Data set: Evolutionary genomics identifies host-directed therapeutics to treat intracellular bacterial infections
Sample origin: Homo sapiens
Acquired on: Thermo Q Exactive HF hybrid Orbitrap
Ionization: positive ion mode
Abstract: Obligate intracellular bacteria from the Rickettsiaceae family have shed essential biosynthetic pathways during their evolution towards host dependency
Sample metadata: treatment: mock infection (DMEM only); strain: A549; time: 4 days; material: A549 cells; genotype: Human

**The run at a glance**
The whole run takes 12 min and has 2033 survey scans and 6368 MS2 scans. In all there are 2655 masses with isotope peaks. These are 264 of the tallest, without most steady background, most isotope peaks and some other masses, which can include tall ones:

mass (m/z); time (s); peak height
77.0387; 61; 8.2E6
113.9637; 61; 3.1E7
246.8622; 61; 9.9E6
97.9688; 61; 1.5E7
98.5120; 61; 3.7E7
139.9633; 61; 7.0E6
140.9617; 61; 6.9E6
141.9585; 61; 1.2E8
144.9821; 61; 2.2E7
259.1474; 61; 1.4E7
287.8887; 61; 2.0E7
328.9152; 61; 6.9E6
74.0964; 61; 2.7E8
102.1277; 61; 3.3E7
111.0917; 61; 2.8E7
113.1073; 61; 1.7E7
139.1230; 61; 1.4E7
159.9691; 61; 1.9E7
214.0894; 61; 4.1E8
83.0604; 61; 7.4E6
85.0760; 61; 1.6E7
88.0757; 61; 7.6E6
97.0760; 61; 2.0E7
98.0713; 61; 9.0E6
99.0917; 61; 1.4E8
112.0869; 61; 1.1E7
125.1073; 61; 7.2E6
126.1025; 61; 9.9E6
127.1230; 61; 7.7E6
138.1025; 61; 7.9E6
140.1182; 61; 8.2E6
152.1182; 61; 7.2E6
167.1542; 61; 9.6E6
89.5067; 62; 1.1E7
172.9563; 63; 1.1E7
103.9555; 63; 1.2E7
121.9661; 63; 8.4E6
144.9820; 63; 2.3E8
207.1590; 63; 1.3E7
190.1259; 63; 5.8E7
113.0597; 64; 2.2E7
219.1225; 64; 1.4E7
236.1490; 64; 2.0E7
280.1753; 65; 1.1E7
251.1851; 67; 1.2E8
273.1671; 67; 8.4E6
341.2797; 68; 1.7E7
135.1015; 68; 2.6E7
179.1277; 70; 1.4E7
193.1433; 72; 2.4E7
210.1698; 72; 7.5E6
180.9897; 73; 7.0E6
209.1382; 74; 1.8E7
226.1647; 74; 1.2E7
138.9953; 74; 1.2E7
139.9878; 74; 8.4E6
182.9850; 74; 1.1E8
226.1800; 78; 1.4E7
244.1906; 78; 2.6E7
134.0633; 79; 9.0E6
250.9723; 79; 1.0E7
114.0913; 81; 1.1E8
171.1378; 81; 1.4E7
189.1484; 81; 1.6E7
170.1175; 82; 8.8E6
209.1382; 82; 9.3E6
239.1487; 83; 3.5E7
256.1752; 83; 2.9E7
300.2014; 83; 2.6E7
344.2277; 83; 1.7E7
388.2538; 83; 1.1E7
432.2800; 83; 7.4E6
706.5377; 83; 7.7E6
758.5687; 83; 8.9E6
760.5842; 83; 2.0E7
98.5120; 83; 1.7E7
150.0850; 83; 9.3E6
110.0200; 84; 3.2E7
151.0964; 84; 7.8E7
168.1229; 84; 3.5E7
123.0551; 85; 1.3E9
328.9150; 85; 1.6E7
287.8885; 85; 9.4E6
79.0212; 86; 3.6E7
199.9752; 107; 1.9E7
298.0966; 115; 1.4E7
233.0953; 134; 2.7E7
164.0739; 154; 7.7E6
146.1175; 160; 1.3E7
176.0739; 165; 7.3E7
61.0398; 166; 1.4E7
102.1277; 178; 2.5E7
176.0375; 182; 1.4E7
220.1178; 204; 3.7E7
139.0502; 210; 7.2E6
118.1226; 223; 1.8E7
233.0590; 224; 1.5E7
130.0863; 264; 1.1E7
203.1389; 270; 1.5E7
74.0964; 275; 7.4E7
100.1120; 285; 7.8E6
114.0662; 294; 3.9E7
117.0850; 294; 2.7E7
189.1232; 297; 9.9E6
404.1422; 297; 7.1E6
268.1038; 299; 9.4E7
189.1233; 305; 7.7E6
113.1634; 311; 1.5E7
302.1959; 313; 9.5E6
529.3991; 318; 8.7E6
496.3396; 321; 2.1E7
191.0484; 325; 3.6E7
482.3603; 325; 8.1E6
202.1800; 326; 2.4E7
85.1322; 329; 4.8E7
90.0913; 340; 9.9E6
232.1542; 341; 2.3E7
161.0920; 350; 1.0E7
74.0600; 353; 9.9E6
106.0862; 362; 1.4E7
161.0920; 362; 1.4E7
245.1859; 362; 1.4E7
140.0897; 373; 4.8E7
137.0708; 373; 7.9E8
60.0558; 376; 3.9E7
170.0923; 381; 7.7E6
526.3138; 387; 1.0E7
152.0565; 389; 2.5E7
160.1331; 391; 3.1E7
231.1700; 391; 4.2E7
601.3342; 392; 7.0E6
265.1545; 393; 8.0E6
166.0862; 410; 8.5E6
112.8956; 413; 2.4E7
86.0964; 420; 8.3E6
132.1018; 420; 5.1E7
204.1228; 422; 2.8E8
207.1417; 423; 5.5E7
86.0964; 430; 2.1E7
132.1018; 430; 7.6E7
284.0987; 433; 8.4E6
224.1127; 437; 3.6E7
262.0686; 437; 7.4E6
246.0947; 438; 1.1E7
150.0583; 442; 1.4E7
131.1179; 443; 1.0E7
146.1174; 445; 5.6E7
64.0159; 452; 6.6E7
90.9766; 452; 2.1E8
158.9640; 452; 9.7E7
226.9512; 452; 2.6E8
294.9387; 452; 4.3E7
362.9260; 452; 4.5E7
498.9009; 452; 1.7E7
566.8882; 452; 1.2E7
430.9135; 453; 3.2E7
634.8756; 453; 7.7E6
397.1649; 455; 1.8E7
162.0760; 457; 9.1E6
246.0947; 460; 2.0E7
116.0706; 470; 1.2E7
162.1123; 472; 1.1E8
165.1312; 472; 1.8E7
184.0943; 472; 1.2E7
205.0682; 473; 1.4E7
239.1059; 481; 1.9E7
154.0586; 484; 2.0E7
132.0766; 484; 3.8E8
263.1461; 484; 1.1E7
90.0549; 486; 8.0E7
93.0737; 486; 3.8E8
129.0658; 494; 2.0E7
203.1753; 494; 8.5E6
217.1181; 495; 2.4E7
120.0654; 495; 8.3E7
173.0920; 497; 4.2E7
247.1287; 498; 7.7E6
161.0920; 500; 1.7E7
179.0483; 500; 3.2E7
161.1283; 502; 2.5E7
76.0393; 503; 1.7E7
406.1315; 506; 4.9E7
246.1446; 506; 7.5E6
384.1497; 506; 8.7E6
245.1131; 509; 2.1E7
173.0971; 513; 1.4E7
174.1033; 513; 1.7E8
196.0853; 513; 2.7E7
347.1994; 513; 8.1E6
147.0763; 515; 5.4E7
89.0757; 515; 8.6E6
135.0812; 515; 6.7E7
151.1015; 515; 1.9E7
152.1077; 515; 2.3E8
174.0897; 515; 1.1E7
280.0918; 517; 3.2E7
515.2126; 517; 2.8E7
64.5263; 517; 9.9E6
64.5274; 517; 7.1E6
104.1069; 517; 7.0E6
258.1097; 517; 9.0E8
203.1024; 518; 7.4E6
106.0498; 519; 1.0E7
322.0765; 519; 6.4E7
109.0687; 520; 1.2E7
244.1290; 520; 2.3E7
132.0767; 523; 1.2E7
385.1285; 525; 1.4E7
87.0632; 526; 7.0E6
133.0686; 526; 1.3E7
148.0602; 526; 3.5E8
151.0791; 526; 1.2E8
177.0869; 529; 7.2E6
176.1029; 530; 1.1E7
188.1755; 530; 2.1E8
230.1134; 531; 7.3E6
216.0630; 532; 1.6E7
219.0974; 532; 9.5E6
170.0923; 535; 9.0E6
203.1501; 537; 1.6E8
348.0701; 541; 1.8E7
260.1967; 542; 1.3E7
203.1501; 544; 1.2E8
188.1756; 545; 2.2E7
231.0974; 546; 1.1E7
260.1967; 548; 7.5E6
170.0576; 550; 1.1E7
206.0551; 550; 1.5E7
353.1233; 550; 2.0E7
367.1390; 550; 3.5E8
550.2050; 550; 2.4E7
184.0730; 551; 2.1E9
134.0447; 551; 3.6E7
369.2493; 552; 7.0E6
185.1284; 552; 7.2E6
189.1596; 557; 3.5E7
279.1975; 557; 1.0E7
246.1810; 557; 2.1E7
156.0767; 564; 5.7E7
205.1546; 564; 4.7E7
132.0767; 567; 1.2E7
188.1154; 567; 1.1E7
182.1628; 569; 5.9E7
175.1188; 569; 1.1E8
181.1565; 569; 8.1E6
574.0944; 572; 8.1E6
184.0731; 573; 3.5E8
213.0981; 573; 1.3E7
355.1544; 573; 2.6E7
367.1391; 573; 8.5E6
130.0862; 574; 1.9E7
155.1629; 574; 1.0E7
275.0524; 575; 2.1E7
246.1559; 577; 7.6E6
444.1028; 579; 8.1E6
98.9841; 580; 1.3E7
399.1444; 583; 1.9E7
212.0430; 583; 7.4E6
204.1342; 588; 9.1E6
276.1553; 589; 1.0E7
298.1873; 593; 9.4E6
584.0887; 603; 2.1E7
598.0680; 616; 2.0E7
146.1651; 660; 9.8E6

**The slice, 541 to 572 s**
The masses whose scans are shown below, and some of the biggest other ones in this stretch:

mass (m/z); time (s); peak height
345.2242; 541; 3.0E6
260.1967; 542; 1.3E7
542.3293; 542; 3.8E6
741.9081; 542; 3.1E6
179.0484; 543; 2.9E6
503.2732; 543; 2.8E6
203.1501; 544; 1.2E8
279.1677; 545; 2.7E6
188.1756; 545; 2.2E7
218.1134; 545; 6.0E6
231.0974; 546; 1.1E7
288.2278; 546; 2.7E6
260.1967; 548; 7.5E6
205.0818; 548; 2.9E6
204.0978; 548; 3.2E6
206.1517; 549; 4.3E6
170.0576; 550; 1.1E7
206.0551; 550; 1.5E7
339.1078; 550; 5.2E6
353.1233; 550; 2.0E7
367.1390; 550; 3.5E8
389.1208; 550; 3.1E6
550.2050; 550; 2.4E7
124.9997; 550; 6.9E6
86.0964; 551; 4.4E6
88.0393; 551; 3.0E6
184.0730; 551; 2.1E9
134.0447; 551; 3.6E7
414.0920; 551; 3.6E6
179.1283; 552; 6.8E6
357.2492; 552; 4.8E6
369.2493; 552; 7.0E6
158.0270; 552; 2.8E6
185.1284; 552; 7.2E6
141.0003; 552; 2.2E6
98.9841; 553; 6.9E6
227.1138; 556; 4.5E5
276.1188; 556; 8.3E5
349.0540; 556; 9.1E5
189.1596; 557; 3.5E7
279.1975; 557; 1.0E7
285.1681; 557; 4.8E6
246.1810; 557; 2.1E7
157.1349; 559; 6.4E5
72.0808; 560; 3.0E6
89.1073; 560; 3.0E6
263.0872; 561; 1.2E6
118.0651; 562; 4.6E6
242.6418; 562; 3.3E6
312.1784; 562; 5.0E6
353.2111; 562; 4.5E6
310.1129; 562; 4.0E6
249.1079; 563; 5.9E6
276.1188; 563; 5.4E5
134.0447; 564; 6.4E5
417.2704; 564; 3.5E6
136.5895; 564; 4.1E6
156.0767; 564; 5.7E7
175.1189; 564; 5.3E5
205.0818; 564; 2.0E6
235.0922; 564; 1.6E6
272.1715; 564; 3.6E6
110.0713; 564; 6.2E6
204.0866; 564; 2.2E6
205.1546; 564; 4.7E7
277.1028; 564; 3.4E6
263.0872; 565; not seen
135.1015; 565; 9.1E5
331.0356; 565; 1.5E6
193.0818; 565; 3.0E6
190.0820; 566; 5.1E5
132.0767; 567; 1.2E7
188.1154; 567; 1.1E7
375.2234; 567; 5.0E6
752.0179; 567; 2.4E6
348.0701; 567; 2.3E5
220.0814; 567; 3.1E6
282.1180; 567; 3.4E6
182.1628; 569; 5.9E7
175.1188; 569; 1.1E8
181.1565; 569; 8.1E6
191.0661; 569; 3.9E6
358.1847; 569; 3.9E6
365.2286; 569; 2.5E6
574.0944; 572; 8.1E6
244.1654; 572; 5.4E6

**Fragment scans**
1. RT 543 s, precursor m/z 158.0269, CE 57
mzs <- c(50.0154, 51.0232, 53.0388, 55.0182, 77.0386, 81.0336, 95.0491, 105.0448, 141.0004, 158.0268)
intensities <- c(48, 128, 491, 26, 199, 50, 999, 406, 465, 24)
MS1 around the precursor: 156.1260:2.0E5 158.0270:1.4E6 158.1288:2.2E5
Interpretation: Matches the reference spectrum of Benzenesulfonamide. Formula C6H7NO2S, ion [M+H]+, structure O=S(=N)(O)c1ccccc1.
Peak assignments:
  158.0268 precursor
  141.0004 C6H5O2S+ (NH3 lost)
  95.0491 C6H7O+ (HNOS lost)
  81.0336 C5H5O+ (CH3NOS lost)
  77.0386 C6H5+ phenyl
  55.0182 C3H3O+
  53.0388 C4H5+
  51.0232 C4H3+

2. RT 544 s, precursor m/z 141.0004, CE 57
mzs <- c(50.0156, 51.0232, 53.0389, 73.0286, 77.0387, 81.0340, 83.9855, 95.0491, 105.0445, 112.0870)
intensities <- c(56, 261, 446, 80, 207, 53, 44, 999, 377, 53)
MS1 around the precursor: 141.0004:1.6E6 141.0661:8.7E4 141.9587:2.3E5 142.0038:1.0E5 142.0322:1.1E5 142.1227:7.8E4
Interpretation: The ion is C6H5O2S+. Some main peaks are unassigned, so the spectrum may be mixed.

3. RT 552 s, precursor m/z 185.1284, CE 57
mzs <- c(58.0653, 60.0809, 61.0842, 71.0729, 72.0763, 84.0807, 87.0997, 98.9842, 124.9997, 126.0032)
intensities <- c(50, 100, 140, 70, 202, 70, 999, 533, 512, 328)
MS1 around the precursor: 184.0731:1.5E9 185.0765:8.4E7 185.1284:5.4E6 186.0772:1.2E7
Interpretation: Likely multiply charged ion. Another ion of the same compound would help confirm this. Confidence 0.90. The spectrum may be mixed.

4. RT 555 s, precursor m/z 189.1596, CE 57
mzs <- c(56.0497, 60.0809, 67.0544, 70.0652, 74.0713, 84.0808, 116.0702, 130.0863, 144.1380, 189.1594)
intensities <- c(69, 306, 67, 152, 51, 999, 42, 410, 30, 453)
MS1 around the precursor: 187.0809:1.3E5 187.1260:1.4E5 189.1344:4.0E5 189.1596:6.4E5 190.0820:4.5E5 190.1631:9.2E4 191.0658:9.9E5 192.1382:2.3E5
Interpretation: Nepsilon,nepsilon,nepsilon-trimethyllysine, C9H20N2O2, [M+H]+, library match (level 2). SMILES C[N+](C)(C)CCCCC(N)C(=O)[O-].
Peak assignments:
  189.1594 precursor
  144.1380 C8H18NO+ (CH3NO lost)
  130.0863 C6H12NO2+ (C3H9N lost)
  84.0808 C5H10N+
  67.0544 C5H7+
  60.0809 C3H10N+ protonated trimethylamine
  56.0497 C3H6N+

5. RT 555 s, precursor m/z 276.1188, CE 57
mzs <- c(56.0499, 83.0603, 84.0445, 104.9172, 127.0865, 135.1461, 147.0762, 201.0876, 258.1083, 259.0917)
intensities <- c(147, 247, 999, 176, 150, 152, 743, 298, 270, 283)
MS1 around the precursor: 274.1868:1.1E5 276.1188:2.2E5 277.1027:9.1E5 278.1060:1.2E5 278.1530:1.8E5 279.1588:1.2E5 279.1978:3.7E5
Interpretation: The ion is C10H18N3O6+. Confidence 1.00.
Peak assignments:
  259.0917 C10H15N2O6+ (NH3 lost)
  258.1083 C10H16N3O5+ (H2O lost)
  201.0876 C8H13N2O4+ (C2H5NO2 lost)
  147.0762 C5H11N2O3+
  127.0865 C6H11N2O+
  84.0445 C4H6NO+
  83.0603 C4H7N2+
  56.0499 C3H6N+

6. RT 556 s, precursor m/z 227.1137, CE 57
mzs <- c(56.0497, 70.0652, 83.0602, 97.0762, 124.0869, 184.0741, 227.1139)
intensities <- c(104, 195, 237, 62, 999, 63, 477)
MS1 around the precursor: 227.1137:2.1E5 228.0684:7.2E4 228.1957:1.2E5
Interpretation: C9H15N4O3+; most likely C9H14N4O3 as [M+H]+. No structure assigned. Confidence 0.85.
Possible structures for C9H14N4O3 [M+H]+ (probability):
  0.13 CNC(Cc1cnc[nH]1)C(=O)NCC(=O)O
  0.05 Cn1cncc1CC(N)C(=O)NCC(=O)O (in silico)
  0.03 Cn1cnc(CC(N)C(=O)NCC(=O)O)c1 (in silico)
  0.79 none of these
Peak assignments:
  227.1139 precursor
  124.0869 C6H10N3+
  97.0762 C5H9N2+
  83.0602 C4H7N2+
  70.0652 C4H8N+
  56.0497 C3H6N+

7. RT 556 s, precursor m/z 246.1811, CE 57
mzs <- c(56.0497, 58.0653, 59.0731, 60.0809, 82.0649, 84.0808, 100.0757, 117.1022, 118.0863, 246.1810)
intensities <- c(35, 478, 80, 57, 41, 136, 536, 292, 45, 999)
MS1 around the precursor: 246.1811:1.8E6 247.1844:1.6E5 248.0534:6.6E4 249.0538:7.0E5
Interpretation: [M]+ of C11H24N3O3; best candidate, uncertain: C[N+](C)(C)CC(=O)NCCCCC(N)C(=O)O. Confidence 0.62. Class: Carboxylic acids and derivatives.
Possible structures for C11H24N3O3 [M]+ (probability):
  0.62 C[N+](C)(C)CC(=O)NCCCCC(N)C(=O)O
  0.05 C[N+](C)(C)CC(=O)NC(CCCCN)C(=O)O (in silico)
  0.33 none of these
Peak assignments:
  246.1810 precursor
  118.0863 C5H12NO2+
  117.1022 C5H13N2O+
  100.0757 C5H10NO+
  84.0808 C5H10N+
  82.0649 C5H8N+
  60.0809 C3H10N+
  58.0653 C3H8N+
  56.0497 C3H6N+

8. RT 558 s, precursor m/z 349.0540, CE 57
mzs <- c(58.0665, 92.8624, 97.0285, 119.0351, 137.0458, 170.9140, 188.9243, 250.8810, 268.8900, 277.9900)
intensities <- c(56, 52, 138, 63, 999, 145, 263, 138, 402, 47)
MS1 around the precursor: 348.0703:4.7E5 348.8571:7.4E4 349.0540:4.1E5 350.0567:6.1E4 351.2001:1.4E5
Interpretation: Small ions: 137.0458 C5H5N4O+, 119.0351 C5H3N4+, 97.0285 C5H5O2+.

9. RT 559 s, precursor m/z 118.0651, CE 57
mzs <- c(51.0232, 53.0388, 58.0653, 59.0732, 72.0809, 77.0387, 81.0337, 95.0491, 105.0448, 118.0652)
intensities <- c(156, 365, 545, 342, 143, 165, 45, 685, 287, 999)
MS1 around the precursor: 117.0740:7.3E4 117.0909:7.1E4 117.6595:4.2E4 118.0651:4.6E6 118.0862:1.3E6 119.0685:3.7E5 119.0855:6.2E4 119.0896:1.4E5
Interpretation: The ion is C8H8N+.

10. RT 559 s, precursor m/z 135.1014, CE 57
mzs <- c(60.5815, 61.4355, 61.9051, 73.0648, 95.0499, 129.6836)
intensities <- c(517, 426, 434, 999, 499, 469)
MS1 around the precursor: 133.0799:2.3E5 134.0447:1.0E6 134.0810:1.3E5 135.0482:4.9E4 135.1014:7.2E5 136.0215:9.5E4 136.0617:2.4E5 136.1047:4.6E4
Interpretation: C6H15O3+; most likely C6H14O3 as [M+H]+. No structure assigned. Some main peaks are unassigned, so the spectrum may be mixed.

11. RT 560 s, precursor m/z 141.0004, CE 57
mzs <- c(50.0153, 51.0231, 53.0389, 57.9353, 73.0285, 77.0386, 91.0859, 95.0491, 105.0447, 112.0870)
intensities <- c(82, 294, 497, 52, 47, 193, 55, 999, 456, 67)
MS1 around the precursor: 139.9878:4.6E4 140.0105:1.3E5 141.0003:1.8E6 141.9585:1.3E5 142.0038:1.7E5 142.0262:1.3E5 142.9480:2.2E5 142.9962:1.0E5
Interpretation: The ion is C6H5O2S+. Possibly formed in the source. Some main peaks are unassigned, so the spectrum may be mixed.

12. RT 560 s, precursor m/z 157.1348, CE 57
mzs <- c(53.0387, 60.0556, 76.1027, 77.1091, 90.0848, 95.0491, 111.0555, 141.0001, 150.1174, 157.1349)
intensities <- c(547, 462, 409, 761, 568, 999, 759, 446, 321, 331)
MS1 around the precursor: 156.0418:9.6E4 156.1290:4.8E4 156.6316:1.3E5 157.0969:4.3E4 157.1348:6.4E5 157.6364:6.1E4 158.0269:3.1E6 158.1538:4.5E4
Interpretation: Small ions: 53.0387 C4H5+.

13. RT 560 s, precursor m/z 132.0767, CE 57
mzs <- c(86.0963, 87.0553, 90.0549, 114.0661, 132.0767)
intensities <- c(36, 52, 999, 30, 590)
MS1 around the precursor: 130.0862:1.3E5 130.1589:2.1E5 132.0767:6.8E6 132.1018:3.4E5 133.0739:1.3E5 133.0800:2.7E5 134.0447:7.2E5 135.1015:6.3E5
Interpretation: Likely Creatine, CN(CC(=O)O)C(=N)N (C4H9N3O2, [M+H]+). Confidence 0.86.
Possible structures for C4H9N3O2 [M+H]+ (probability):
  0.86 Creatine, CN(CC(=O)O)C(=N)N
  0.14 none of these
Peak assignments:
  132.0767 precursor
  90.0549 C3H8NO2+ (CH2N2 lost)
  87.0553 C3H7N2O+ (CH3NO lost)

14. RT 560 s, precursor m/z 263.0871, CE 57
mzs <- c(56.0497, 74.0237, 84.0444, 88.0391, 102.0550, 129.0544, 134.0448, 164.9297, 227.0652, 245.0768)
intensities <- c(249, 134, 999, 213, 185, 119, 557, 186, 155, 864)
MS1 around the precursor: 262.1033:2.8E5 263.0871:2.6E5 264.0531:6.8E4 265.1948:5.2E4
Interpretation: [M+H]+ of C9H14N2O7; a weak lead is NC(CCC(=O)O)C(=O)NC(CC(=O)O)C(=O)O or something close to it. Confidence 0.70. Class: Carboxylic acids and derivatives.
Peak assignments:
  245.0768 C9H13N2O6+ (H2O lost)
  227.0652 C9H11N2O5+ (2 H2O lost)
  134.0448 C4H8NO4+
  129.0544 C6H9O3+
  102.0550 C4H8NO2+
  88.0391 C3H6NO2+
  84.0444 C4H6NO+
  74.0237 C2H4NO2+
  56.0497 C3H6N+

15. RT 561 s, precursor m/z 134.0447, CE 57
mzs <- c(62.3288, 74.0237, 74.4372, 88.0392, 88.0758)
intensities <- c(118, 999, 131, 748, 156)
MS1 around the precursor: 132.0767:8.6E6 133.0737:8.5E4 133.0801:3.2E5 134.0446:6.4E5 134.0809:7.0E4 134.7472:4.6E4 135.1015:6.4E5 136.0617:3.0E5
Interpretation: The ion is C4H8NO4+. Possibly formed in the source. Confidence 1.00.
Peak assignments:
  88.0392 C3H6NO2+ (CH2O2 lost)
  74.0237 C2H4NO2+ (C2H4O2 lost)

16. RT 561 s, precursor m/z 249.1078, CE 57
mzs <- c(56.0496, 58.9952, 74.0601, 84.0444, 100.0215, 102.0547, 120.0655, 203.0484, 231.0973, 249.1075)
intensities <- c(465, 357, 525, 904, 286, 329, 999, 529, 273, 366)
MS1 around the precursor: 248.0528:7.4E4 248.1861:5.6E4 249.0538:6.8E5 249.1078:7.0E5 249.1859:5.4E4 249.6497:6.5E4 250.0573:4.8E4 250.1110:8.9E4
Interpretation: Likely gamma-glutamylthreonine, CC(O)C(NC(=O)CCC(N)C(=O)O)C(=O)O (C9H16N2O6, [M+H]+). Confidence 0.74. The spectrum may be mixed.
Possible structures for C9H16N2O6 [M+H]+ (probability):
  0.74 gamma-glutamylthreonine, CC(O)C(NC(=O)CCC(N)C(=O)O)C(=O)O
  0.26 none of these
Peak assignments:
  249.1075 precursor
  231.0973 C9H15N2O5+ (H2O lost)
  120.0655 C4H10NO3+ (piece *NC(C(=O)O)C(C)O)
  102.0547 C4H8NO2+ (piece *CCC(N)C(=O)O)
  84.0444 C4H6NO+
  74.0601 C3H8NO+
  56.0496 C3H6N+

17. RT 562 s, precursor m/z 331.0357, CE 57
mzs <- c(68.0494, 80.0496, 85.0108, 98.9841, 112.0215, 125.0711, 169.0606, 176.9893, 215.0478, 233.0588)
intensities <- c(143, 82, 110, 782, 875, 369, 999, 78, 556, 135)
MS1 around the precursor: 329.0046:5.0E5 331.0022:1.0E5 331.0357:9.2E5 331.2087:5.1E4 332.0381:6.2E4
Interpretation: Precursor loses H3PO4 to 233.0588. Small ions: 169.0606 C7H9N2O3+, 125.0711 C6H9N2O+, 80.0496 C5H6N+, 68.0494 C4H6N+.

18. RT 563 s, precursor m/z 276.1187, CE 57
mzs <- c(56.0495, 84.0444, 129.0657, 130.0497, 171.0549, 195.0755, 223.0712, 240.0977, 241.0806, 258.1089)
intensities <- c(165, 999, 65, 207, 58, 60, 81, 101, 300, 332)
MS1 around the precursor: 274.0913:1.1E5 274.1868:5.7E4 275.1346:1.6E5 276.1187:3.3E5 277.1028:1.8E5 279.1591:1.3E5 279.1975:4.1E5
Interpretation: C10H18N3O6+; most likely C10H17N3O6 as [M+H]+. No structure assigned. Confidence 0.97. Class: Carboxylic acids and derivatives.
Possible structures for C10H17N3O6 [M+H]+ (probability):
  0.07 Gln-Glu, NC(=O)CCC(N)C(=O)NC(CCC(=O)O)C(=O)O
  0.07 Glu-Gln, NC(=O)CCC(NC(=O)C(N)CCC(=O)O)C(=O)O
  0.06 gamma-Glutamylglutamine, NC(=O)CCC(NC(=O)CCC(N)C(=O)O)C(=O)O
  0.80 none of these
Peak assignments:
  258.1089 C10H16N3O5+ (H2O lost)
  240.0977 C10H14N3O4+ (2 H2O lost)
  223.0712 C10H11N2O4+ (2 H2O + NH3 lost)
  195.0755 C9H11N2O3+
  130.0497 C5H8NO3+
  129.0657 C5H9N2O2+
  84.0444 C4H6NO+
  56.0495 C3H6N+

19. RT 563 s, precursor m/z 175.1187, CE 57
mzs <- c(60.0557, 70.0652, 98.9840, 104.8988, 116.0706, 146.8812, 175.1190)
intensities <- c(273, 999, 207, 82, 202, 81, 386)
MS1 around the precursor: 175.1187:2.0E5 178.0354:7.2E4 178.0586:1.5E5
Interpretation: Likely Arginine, NC(N)=NCCCC(N)C(=O)O (C6H14N4O2, [M+H]+). Confidence 0.88.
Possible structures for C6H14N4O2 [M+H]+ (probability):
  0.88 Arginine, NC(N)=NCCCC(N)C(=O)O
  0.12 none of these
Peak assignments:
  175.1190 precursor
  116.0706 C5H10NO2+ (piece *CCCC(N)C(=O)O)
  70.0652 C4H8N+

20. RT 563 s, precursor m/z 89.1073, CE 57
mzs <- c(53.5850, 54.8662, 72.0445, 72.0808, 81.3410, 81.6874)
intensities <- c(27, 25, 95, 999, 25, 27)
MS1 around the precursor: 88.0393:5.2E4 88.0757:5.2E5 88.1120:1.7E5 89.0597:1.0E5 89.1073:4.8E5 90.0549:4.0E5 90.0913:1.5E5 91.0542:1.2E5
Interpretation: Best structure, with high confidence: Putrescine, NCCCCN (C4H12N2, [M+H]+). Confidence 0.91.
Possible structures for C4H12N2 [M+H]+ (probability):
  0.91 Putrescine, NCCCCN
  0.09 none of these
Peak assignments:
  72.0808 C4H10N+ (NH3 lost)

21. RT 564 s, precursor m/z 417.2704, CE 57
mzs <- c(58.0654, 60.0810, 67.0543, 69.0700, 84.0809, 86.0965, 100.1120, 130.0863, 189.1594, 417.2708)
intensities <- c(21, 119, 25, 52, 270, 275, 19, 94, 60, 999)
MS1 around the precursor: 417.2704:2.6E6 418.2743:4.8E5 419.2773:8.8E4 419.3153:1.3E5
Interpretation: Tentative formulas, best first: C19H37N4O6+, score 0.81. Top candidate: [M+H]+ of C19H36N4O6. If C19H37N4O6+: assigned ions: 189.1594 C9H21N2O2+, 130.0863 C6H12NO2+, 100.1120 C6H14N+, 86.0965 C5H12N+, 84.0809 C5H10N+, 69.0700 C5H9+, 67.0543 C5H7+, 60.0810 C3H10N+, 58.0654 C3H8N+.

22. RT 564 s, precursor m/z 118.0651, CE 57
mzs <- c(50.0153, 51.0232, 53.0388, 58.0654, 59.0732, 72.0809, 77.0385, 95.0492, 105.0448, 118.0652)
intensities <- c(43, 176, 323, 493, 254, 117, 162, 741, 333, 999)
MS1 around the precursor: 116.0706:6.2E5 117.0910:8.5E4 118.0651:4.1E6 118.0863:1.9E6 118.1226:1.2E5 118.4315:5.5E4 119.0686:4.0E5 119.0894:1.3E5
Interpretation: The ion is C8H8N+.

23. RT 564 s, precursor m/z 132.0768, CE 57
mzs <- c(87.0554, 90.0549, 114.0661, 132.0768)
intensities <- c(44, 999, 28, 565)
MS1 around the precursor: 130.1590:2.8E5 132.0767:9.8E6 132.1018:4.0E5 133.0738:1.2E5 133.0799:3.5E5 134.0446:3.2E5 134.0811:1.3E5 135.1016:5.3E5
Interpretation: Likely Creatine, CN(CC(=O)O)C(=N)N (C4H9N3O2, [M+H]+). Confidence 0.85. Class: Carboxylic acids and derivatives.
Possible structures for C4H9N3O2 [M+H]+ (probability):
  0.85 Creatine, CN(CC(=O)O)C(=N)N
  0.15 none of these
Peak assignments:
  132.0768 precursor
  90.0549 C3H8NO2+ (CH2N2 lost)
  87.0554 C3H7N2O+ (CH3NO lost)

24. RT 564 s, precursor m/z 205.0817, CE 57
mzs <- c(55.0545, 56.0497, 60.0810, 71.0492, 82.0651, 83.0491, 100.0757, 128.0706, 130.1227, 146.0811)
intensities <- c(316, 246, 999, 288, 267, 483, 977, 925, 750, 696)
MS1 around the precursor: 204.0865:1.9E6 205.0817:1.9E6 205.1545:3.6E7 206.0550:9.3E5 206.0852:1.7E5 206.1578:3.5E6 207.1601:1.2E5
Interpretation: C7H13N2O5+; most likely C7H12N2O5 as [M+H]+. No structure assigned. Confidence 0.77. Class: Carboxylic acids and derivatives. The spectrum may be mixed.
Possible structures for C7H12N2O5 [M+H]+ (probability):
  0.11 Glutamylglycine, NC(CCC(=O)NCC(=O)O)C(=O)O
  0.89 none of these
Peak assignments:
  146.0811 C6H12NO3+ (CHNO2 lost)
  128.0706 C6H10NO2+ (CH3NO3 lost)
  100.0757 C5H10NO+
  83.0491 C5H7O+
  82.0651 C5H8N+
  71.0492 C4H7O+
  60.0810 C3H10N+
  56.0497 C3H6N+
  55.0545 C4H7+

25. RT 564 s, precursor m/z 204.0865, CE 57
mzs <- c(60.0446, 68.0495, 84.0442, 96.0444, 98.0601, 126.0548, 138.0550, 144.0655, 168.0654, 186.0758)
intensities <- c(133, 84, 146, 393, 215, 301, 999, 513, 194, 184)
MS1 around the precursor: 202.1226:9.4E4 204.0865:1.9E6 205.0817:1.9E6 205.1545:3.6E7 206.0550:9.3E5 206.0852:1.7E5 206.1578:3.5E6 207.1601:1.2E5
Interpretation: [M+H-H2O]+ of C8H15NO6; probably N-acetylglucosamine, CC(=O)NC1C(O)OC(CO)C(O)C1O or a near isomer. Confidence 0.74.
Possible structures (probability):
  0.14 N-acetylglucosamine, CC(=O)NC1C(O)OC(CO)C(O)C1O as [M+H-H2O]+
  0.12 N-Acetyl-D-Mannosamine, CC(=O)NC(C=O)C(O)C(O)C(O)CO as [M+H-H2O]+
  0.10 CC(=O)NC1C2OCC(O2)C(O)C1O as [M+H]+
  0.04 CC(=O)NC1C(O)C(O)OC(CO)C1O as [M+H-H2O]+
  0.60 none of these
Peak assignments:
  186.0758 C8H12NO4+ (H2O lost)
  168.0654 C8H10NO3+ (2 H2O lost)
  144.0655 C6H10NO3+ (C2H4O2 lost)
  138.0550 C7H8NO2+
  126.0548 C6H8NO2+ (C2H6O3 lost)
  98.0601 C5H8NO+
  96.0444 C5H6NO+
  84.0442 C4H6NO+
  68.0495 C4H6N+
  60.0446 C2H6NO+

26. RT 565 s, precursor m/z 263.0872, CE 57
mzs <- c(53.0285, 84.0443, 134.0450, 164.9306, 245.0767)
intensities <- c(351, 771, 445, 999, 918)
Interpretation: C9H15N2O7+; most likely C9H14N2O7 as [M+H]+. No structure assigned. Confidence 0.90.
Peak assignments:
  245.0767 C9H13N2O6+ (H2O lost)
  134.0450 C4H8NO4+
  84.0443 C4H6NO+

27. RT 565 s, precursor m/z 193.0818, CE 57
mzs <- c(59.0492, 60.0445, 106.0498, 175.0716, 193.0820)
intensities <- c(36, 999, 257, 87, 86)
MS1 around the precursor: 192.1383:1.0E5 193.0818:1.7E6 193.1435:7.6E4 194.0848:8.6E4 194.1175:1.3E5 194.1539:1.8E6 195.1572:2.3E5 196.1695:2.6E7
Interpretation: [M+H]+ of C6H12N2O5; a weak lead is H-ser-ser-oh, NC(CO)C(=O)NC(CO)C(=O)O or something close to it. Confidence 0.66.
Peak assignments:
  193.0820 precursor
  175.0716 C6H11N2O4+ (H2O lost)
  106.0498 C3H8NO3+ (C3H5NO2 lost)
  60.0445 C2H6NO+

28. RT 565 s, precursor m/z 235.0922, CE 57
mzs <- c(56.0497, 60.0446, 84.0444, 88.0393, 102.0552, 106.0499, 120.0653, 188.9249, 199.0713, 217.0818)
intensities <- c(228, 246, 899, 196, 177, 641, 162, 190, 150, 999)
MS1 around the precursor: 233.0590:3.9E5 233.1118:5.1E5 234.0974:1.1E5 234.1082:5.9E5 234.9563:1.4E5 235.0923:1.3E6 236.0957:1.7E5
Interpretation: [M+H]+ of C8H14N2O6; a weak lead is H-glu-ser-oh, NC(CCC(=O)O)C(=O)NC(CO)C(=O)O or something close to it. Confidence 0.67.
Peak assignments:
  217.0818 C8H13N2O5+ (H2O lost)
  199.0713 C8H11N2O4+ (2 H2O lost)
  120.0653 C4H10NO3+
  106.0499 C3H8NO3+
  102.0552 C4H8NO2+
  88.0393 C3H6NO2+
  84.0444 C4H6NO+
  60.0446 C2H6NO+
  56.0497 C3H6N+

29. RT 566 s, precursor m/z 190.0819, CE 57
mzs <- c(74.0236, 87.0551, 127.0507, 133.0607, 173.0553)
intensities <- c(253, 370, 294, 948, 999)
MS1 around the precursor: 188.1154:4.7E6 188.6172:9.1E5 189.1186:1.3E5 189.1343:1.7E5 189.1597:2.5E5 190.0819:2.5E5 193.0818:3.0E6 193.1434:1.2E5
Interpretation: [M+H]+ of C6H11N3O4; a weak lead is Glycyl-asparagine, NCC(=O)NC(CC(N)=O)C(=O)O or something close to it. Confidence 0.67.
Peak assignments:
  173.0553 C6H9N2O4+ (NH3 lost)
  133.0607 C4H9N2O3+ (C2H3NO lost)
  127.0507 C5H7N2O2+ (CH5NO2 lost)
  87.0551 C3H7N2O+
  74.0236 C2H4NO2+

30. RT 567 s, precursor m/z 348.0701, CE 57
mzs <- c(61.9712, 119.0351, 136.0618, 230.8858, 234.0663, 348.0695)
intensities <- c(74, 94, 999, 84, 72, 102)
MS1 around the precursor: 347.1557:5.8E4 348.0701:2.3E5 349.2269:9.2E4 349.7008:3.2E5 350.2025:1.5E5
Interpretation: C10H15N5O7P+; most likely C10H14N5O7P as [M+H]+. No structure assigned. Confidence 0.77.
Peak assignments:
  348.0695 precursor
  136.0618 C5H6N5+
  119.0351 C5H3N4+

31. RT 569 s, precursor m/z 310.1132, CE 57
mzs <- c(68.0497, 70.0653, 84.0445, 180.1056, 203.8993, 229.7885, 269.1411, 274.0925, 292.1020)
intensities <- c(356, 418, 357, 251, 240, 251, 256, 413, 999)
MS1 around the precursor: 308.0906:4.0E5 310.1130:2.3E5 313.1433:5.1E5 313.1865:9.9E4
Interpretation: Ion formula probably C11H20NO9+. Confidence 0.86.
Possible structures for C11H19NO9 [M+H]+ (probability):
  0.22 CC(=O)NC(C(O)C(O)CO)C1OC(O)(C(=O)O)CC1O
  0.10 N-acetylneuraminate, CC(=O)NC1C(O)CC(O)(C(=O)O)OC1C(O)C(O)CO
  0.07 Aceneuramic acid, CC(=O)NC(C(O)CC(=O)C(=O)O)C(O)C(O)C(O)CO
  0.05 CC(=O)NC1C(O)CC2(OC1C(O)C(O)CO)OC2(O)O
  0.04 7-acetyloxy-5-amino-4,6,8,9-tetrahydroxy-2-oxononanoic acid, CC(=O)OC(C(O)CO)C(O)C(N)C(O)CC(=O)C(=O)O (in silico)
  0.52 none of these
Peak assignments:
  292.1020 C11H18NO8+ (H2O lost)
  274.0925 C11H16NO7+ (2 H2O lost)
  84.0445 C4H6NO+
  70.0653 C4H8N+
  68.0497 C4H6N+

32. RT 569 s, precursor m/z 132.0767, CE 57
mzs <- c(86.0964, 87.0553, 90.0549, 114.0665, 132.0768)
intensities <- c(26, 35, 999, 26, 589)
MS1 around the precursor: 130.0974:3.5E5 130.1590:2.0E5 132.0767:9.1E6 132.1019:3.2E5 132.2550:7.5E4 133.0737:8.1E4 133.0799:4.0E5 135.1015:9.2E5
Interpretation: Likely Creatine, CN(CC(=O)O)C(=N)N (C4H9N3O2, [M+H]+). Confidence 0.88.
Possible structures for C4H9N3O2 [M+H]+ (probability):
  0.88 Creatine, CN(CC(=O)O)C(=N)N
  0.12 none of these
Peak assignments:
  132.0768 precursor
  90.0549 C3H8NO2+ (CH2N2 lost)

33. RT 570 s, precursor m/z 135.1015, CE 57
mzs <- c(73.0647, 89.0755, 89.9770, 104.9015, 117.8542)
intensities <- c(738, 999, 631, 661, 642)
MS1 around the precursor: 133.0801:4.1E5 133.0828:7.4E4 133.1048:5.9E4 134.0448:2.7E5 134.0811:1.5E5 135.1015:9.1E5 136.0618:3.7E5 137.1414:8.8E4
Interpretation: C6H15O3+; most likely C6H14O3 as [M+H]+. No structure assigned. Some main peaks are unassigned, so the spectrum may be mixed.

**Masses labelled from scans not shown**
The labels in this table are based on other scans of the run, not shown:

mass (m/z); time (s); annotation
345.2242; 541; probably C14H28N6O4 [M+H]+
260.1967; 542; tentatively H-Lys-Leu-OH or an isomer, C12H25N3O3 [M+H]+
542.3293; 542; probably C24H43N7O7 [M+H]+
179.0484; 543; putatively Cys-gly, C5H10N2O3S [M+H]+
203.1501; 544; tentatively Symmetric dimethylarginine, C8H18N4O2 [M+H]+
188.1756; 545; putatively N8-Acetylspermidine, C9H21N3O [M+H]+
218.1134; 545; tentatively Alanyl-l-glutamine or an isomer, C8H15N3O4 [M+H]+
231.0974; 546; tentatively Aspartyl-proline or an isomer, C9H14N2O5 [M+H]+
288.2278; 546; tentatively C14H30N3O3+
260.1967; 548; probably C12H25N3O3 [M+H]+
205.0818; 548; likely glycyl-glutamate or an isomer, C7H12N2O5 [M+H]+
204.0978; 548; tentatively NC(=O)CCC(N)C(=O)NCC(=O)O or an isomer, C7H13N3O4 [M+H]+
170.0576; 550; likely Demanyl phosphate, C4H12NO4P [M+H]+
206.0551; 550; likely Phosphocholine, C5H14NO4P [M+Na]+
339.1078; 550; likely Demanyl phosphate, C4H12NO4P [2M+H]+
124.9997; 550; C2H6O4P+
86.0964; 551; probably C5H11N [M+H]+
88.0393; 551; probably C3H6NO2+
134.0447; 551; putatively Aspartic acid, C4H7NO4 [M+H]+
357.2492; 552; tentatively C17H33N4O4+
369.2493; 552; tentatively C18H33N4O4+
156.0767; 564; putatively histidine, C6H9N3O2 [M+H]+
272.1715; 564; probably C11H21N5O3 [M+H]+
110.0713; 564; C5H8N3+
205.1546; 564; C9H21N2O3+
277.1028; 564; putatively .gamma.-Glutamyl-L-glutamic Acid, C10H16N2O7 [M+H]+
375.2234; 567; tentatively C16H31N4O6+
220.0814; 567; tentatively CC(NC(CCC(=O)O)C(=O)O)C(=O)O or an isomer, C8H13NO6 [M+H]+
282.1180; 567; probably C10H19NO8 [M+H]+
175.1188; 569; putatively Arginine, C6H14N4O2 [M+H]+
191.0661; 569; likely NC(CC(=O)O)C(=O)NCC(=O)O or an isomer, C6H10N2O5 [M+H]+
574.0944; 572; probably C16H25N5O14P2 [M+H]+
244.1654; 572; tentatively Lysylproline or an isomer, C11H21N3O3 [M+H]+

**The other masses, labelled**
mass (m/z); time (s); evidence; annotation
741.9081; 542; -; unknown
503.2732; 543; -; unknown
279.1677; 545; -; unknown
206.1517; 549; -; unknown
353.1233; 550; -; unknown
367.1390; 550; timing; probably [2M+H]+ of the molecule that gives 206.0551 (likely Phosphocholine)
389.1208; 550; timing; probably [2M+Na]+ of the molecule that gives 206.0551 (likely Phosphocholine)
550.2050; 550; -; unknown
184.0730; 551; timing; probably [M+H]+ of the molecule that gives 206.0551 (likely Phosphocholine)
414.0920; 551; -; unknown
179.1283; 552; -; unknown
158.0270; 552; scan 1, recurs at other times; putatively Benzenesulfonamide, C6H7NO2S [M+H]+ (perhaps background, or a peak's tail)
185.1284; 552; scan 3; probably a multiply charged ion
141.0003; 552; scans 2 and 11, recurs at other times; probably C6H5O2S+ (the spectrum may be mixed) (perhaps background, or a peak's tail)
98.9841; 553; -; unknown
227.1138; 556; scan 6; probably C9H14N4O3 [M+H]+
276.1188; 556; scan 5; C10H18N3O6+
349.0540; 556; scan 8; unknown
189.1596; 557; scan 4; putatively Nepsilon,nepsilon,nepsilon-trimethyllysine, C9H20N2O2 [M+H]+
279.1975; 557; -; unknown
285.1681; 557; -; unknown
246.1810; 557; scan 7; tentatively C[N+](C)(C)CC(=O)NCCCCC(N)C(=O)O, C11H24N3O3 [M]+
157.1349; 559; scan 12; unknown
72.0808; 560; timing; probably [M+H-NH3]+ of the molecule that gives 89.1073 (Putrescine)
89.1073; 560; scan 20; Putrescine, C4H12N2 [M+H]+
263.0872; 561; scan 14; tentatively NC(CCC(=O)O)C(=O)NC(CC(=O)O)C(=O)O or an isomer, C9H14N2O7 [M+H]+
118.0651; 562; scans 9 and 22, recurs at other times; probably C8H8N+ (perhaps background, or a peak's tail)
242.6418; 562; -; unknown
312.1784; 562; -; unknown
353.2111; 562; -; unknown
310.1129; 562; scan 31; tentatively C11H20NO9+
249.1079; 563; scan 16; likely gamma-glutamylthreonine, C9H16N2O6 [M+H]+ (the spectrum may be mixed)
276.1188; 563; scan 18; probably C10H17N3O6 [M+H]+
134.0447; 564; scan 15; C4H8NO4+
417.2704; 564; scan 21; unknown
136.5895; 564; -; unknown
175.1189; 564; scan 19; likely Arginine, C6H14N4O2 [M+H]+
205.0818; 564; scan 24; probably C7H12N2O5 [M+H]+ (the spectrum may be mixed)
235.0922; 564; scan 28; tentatively H-glu-ser-oh or an isomer, C8H14N2O6 [M+H]+
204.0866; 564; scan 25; likely N-acetylglucosamine or an isomer, C8H15NO6 [M+H-H2O]+
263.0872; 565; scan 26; probably C9H14N2O7 [M+H]+ (not in the survey scan, so doubtful)
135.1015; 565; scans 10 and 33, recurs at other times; probably C6H14O3 [M+H]+ (the spectrum may be mixed) (perhaps background, or a peak's tail)
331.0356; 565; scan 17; unknown
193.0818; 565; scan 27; tentatively H-ser-ser-oh or an isomer, C6H12N2O5 [M+H]+
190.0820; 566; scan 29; tentatively Glycyl-asparagine or an isomer, C6H11N3O4 [M+H]+
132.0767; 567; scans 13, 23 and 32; likely Creatine, C4H9N3O2 [M+H]+
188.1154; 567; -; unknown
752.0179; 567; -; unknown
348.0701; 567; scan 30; probably C10H14N5O7P [M+H]+
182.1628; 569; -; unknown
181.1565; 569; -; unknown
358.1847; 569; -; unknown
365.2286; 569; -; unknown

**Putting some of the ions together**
- At 550 s, 4 masses probably come from one molecule, likely Phosphocholine (C5H14NO4P): 206.0551 [M+Na]+, 184.0730 [M+H]+, 367.1390 [2M+H]+ and 389.1208 [2M+Na]+.
- At 560 s, 2 masses probably come from one molecule, Putrescine (C4H12N2): 89.1073 [M+H]+ and 72.0808 [M+H-NH3]+.